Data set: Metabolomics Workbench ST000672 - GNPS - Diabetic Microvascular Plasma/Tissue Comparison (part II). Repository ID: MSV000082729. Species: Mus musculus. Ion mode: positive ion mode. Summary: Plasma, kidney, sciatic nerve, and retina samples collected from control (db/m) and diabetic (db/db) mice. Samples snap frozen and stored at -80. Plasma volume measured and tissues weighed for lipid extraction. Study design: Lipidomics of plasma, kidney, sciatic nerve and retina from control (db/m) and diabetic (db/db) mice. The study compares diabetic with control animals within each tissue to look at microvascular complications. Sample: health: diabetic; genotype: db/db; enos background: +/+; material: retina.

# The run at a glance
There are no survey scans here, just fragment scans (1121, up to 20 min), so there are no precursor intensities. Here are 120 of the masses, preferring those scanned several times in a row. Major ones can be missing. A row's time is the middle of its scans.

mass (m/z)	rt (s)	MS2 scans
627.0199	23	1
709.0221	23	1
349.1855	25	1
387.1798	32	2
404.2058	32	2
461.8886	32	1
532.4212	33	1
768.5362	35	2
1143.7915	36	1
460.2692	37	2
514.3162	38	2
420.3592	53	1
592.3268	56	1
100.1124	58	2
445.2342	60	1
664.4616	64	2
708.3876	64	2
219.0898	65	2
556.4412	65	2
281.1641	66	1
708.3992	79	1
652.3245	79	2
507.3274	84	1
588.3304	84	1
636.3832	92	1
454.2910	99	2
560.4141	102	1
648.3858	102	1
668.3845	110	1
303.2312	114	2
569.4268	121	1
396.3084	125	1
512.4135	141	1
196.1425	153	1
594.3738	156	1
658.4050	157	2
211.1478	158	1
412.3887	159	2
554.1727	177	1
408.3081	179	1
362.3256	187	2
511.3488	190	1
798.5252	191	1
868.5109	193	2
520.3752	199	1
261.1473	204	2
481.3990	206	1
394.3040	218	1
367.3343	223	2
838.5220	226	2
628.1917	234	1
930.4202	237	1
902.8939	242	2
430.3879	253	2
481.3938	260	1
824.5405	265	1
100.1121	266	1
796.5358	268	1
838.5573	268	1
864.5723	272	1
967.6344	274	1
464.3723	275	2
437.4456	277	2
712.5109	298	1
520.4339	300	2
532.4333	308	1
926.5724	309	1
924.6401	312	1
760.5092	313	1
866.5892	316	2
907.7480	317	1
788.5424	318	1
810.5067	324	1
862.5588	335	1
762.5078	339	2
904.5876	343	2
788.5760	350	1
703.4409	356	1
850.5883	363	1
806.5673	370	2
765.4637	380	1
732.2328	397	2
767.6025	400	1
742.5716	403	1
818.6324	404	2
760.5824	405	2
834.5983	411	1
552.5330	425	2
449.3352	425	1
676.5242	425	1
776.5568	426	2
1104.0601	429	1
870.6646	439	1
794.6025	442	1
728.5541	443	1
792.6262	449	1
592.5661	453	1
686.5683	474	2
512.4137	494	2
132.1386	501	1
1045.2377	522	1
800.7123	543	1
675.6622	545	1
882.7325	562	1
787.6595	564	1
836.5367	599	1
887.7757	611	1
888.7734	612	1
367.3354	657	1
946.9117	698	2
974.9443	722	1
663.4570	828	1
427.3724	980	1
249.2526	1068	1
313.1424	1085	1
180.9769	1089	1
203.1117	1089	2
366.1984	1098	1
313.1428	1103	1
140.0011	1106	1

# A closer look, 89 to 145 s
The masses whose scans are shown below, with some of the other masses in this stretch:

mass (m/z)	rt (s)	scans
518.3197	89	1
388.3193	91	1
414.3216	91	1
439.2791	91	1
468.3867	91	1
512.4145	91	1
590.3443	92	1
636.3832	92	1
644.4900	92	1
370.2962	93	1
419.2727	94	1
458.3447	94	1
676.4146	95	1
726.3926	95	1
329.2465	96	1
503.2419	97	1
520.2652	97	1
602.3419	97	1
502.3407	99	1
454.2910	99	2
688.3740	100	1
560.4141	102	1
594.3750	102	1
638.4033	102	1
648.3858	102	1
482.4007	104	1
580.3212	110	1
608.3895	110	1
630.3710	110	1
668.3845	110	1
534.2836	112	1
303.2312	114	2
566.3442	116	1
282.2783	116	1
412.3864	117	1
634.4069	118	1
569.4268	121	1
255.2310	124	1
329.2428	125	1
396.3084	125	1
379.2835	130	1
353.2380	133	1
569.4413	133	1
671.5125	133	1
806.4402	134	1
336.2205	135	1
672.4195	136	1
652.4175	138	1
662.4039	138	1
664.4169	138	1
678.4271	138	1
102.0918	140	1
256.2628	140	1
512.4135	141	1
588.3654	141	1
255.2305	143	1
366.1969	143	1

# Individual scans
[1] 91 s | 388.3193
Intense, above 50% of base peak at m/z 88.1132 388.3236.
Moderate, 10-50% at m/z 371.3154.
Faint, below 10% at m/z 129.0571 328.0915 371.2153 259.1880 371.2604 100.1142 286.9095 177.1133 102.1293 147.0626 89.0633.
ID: Ion formula probably C25H42NO2+. This scan alone may not settle the call. Confidence 0.78.
Assigned peaks:
  88.1132 = C5H14N+
  388.3236 = C25H42NO2+ precursor

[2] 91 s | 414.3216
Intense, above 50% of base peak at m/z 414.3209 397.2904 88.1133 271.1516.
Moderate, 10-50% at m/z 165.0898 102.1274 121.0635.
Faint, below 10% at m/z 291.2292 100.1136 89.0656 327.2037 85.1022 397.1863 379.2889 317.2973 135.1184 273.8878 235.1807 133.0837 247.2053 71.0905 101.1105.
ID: Ion formula probably C23H44NO5+. This scan alone may not settle the call.

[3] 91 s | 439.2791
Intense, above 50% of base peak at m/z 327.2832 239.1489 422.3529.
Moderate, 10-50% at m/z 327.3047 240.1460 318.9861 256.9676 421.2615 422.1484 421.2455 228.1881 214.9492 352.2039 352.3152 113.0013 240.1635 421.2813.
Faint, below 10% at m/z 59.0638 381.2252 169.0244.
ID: Ion formula probably C21H44O7P+. This scan alone may not settle the call.

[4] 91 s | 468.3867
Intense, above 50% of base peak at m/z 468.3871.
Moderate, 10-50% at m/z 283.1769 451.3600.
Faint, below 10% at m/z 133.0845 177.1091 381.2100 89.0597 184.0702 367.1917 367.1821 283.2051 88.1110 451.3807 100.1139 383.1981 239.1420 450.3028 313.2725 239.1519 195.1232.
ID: Ion formula probably C24H54NO7+. This spectrum alone may not be enough to confirm it. Confidence 0.65.
Assigned peaks:
  283.1769 = C12H27O7+
  451.3600 = C24H51O7+ loss of NH3
  468.3871 = C24H54NO7+ precursor

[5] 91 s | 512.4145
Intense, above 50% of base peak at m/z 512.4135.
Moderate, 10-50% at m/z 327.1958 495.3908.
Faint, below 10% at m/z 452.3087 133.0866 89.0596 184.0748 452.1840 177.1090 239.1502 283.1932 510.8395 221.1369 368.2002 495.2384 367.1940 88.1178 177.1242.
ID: Ion formula probably C26H58NO8+. This scan alone may not settle the call.

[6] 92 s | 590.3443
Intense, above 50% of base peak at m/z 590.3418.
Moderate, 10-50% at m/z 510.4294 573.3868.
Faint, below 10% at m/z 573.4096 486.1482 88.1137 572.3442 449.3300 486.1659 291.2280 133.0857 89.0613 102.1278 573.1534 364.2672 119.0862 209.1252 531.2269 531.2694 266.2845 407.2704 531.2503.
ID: Precursor loses C2H8NO4P to 449.3300. Fragments with one fitting formula: 119.0862 C9H11+, 102.1278 C6H16N+. No formula scored well. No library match.

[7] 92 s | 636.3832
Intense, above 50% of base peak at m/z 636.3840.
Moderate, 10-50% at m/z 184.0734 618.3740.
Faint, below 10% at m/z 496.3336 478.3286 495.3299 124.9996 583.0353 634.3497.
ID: Ion formula probably C31H59NO10P+.
Assigned peaks:
  184.0734 = C5H15NO4P+
  478.3286 = C24H49NO6P+
  495.3299 = C28H47O7+
  496.3336 = C28H49O5P+•
  618.3740 = C31H57NO9P+ loss of H2O
  636.3840 = C31H59NO10P+ precursor

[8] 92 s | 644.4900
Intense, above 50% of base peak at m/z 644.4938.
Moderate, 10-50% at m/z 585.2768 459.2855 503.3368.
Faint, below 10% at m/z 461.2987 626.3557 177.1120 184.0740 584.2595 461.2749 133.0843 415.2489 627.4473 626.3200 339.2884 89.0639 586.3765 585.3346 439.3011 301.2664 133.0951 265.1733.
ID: Ion formula probably C32H70NO11+. This scan alone may not settle the call.

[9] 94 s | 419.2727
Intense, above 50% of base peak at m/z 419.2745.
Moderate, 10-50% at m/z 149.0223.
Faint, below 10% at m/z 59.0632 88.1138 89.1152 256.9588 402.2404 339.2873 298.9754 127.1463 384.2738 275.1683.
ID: Ion formula probably C23H40NaO5+. Another ion of the same compound would help confirm this.

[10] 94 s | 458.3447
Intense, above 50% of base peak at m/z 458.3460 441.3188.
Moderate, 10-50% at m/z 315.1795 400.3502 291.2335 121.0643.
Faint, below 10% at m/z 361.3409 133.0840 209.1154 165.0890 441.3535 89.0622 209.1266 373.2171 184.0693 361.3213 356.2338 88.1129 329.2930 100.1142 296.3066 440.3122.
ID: Precursor loses NH3 to 441.3188. No formula scored well. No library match.

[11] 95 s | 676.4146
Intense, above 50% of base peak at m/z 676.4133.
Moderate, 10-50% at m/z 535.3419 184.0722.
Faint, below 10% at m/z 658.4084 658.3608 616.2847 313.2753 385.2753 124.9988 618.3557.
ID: Precursor loses H2O to 658.4084. Tentative formulas, best first: C34H63NO10P+ 0.11. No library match.

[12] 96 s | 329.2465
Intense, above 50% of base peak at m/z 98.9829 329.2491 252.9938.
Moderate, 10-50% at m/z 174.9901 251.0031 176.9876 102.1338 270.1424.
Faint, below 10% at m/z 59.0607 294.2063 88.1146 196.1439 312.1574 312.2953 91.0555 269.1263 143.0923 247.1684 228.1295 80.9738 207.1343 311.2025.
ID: Fragments with one fitting formula: 59.0607 C2H7N2+. No formula scored well. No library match.

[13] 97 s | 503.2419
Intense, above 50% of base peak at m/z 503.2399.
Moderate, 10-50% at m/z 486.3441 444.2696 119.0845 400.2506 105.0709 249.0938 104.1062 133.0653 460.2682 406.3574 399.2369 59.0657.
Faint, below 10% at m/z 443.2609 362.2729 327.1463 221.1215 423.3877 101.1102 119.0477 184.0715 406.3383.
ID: Fragments with one fitting formula: 105.0709 C8H9+, 104.1062 C5H14NO+. Possible markers: 104.1062 (choline). No formula scored well. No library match.

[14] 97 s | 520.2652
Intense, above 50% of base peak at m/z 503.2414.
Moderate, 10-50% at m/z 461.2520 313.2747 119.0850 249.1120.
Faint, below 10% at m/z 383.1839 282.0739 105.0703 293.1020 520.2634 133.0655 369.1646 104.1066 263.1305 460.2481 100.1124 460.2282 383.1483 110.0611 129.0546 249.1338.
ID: Precursor loses NH3 to 503.2414. Tentative formulas, best first: C29H37F3NO4+ 0.53; C26H38N3O8+ 0.30; C29H39NNaO6+ 0.08. Assuming C29H37F3NO4+: peaks explained: 503.2414 C29H34F3O4+, 461.2520 C27H35F2O4+, 460.2481 C27H33F3NO2+, 249.1120 C14H17O4+, 119.0850 C9H11+. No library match.

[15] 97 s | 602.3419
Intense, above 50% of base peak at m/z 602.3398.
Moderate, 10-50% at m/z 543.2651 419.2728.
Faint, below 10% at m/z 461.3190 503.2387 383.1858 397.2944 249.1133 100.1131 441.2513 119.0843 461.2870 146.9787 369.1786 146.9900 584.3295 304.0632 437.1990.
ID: Composition C28H54NNaO9P+; not identified further.

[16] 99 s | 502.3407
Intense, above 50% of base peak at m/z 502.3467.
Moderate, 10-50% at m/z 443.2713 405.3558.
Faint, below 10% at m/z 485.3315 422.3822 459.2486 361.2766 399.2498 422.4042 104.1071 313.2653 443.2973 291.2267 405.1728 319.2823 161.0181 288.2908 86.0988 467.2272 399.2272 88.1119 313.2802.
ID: Precursor loses C3H9N to 443.2713. Fragments with one fitting formula: 104.1071 C5H14NO+, 88.1119 C5H14N+. No formula scored well. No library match.

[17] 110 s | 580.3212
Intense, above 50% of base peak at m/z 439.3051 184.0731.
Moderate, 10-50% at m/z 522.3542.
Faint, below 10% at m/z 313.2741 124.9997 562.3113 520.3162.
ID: Ion formula probably C27H51NO10P+. Confidence 0.89. Likely class: Glycerophospholipids.
Assigned peaks:
  184.0731 = C5H15NO4P+
  313.2741 = C19H37O3+
  439.3051 = C25H43O6+

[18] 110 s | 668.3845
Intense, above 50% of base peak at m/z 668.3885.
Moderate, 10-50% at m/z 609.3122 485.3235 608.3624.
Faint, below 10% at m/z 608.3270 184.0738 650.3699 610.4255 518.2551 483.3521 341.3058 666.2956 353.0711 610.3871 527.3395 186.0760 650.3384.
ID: Precursor loses C3H9N to 609.3122, C2H4O2 to 608.3624. No formula scored well. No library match.

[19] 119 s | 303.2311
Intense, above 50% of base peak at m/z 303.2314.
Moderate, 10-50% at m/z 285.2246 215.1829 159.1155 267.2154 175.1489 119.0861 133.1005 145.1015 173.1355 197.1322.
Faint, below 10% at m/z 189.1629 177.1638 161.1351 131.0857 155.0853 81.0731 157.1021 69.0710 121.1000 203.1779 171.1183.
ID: Composition C20H31O2+; not identified further.

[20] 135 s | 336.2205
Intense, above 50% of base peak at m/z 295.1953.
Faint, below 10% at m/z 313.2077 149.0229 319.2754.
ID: Tentative formulas, best first: C16H34NO4S+ 0.09. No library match.

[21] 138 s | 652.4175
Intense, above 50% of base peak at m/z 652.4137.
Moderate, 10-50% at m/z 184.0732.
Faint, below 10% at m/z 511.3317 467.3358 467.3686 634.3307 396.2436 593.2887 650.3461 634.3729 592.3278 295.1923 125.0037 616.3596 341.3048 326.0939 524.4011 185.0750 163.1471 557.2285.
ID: Ion formula probably C32H63NO10P+. Confidence 0.62. Likely class: Glycerophospholipids.
Assigned peaks:
  184.0732 = C5H15NO4P+
  295.1923 = C17H27O4+
  341.3048 = C21H41O3+
  467.3358 = C27H47O6+
  652.4137 = C32H63NO10P+ precursor

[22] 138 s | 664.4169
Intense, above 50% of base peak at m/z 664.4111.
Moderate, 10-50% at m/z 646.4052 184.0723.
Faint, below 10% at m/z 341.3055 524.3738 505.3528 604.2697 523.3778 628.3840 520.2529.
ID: Precursor loses H2O to 646.4052. Tentative formulas, best first: C33H63NO10P+ 0.62. If right, neutral C33H62NO10P, [M+H]+. Assuming C33H63NO10P+: fragments: 646.4052 C33H61NO9P+, 524.3738 C26H55NO7P+, 341.3055 C21H41O3+, 184.0723 C5H15NO4P+. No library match.

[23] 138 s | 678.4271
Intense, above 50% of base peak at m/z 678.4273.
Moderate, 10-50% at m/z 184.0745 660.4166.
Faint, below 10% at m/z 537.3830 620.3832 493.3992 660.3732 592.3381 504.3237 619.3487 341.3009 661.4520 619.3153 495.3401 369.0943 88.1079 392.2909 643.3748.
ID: Precursor loses H2O to 660.4166. Tentative formulas, best first: C43H56N3O4+ 0.22. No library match.

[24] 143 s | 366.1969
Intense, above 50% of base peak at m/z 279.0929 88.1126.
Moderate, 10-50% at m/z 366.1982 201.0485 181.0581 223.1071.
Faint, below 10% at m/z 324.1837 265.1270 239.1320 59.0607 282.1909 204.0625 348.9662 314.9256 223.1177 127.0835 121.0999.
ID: Fragments with one fitting formula: 88.1126 C5H14N+, 59.0607 C2H7N2+. No formula scored well. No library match.

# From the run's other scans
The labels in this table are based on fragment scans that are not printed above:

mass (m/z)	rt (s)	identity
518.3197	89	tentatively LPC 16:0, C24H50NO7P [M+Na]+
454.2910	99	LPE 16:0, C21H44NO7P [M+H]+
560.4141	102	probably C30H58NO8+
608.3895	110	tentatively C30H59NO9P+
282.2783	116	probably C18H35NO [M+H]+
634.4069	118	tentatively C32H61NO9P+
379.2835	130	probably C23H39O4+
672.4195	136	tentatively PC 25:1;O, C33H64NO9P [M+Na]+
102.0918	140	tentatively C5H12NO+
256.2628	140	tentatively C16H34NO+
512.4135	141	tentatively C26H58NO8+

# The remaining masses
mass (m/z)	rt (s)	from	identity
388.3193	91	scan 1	tentatively C25H42NO2+
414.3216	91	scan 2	tentatively C23H44NO5+
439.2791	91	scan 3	tentatively C21H44O7P+
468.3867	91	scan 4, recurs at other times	tentatively C24H54NO7+ (perhaps background, or a peak's tail)
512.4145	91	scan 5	tentatively C26H58NO8+
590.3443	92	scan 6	unknown
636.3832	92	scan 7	tentatively C31H59NO10P+
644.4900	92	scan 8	tentatively C32H70NO11+
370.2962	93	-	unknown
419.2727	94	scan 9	tentatively C23H40NaO5+
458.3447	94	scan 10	unknown
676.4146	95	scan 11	unknown
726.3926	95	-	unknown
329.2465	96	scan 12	unknown
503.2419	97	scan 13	unknown
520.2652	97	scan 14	unknown
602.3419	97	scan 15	probably C28H54NNaO9P+
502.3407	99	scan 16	unknown
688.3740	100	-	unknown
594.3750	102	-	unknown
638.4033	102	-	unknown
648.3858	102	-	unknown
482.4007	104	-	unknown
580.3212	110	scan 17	tentatively C27H51NO10P+
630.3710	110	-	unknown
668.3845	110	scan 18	unknown
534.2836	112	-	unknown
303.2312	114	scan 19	probably C20H31O2+
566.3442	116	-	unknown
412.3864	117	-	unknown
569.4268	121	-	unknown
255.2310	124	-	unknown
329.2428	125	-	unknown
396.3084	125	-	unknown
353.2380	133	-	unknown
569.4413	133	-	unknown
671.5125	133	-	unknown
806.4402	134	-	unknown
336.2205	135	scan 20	unknown
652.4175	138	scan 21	tentatively C32H63NO10P+
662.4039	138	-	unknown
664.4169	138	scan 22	unknown
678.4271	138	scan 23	unknown
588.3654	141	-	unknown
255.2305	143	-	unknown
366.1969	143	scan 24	unknown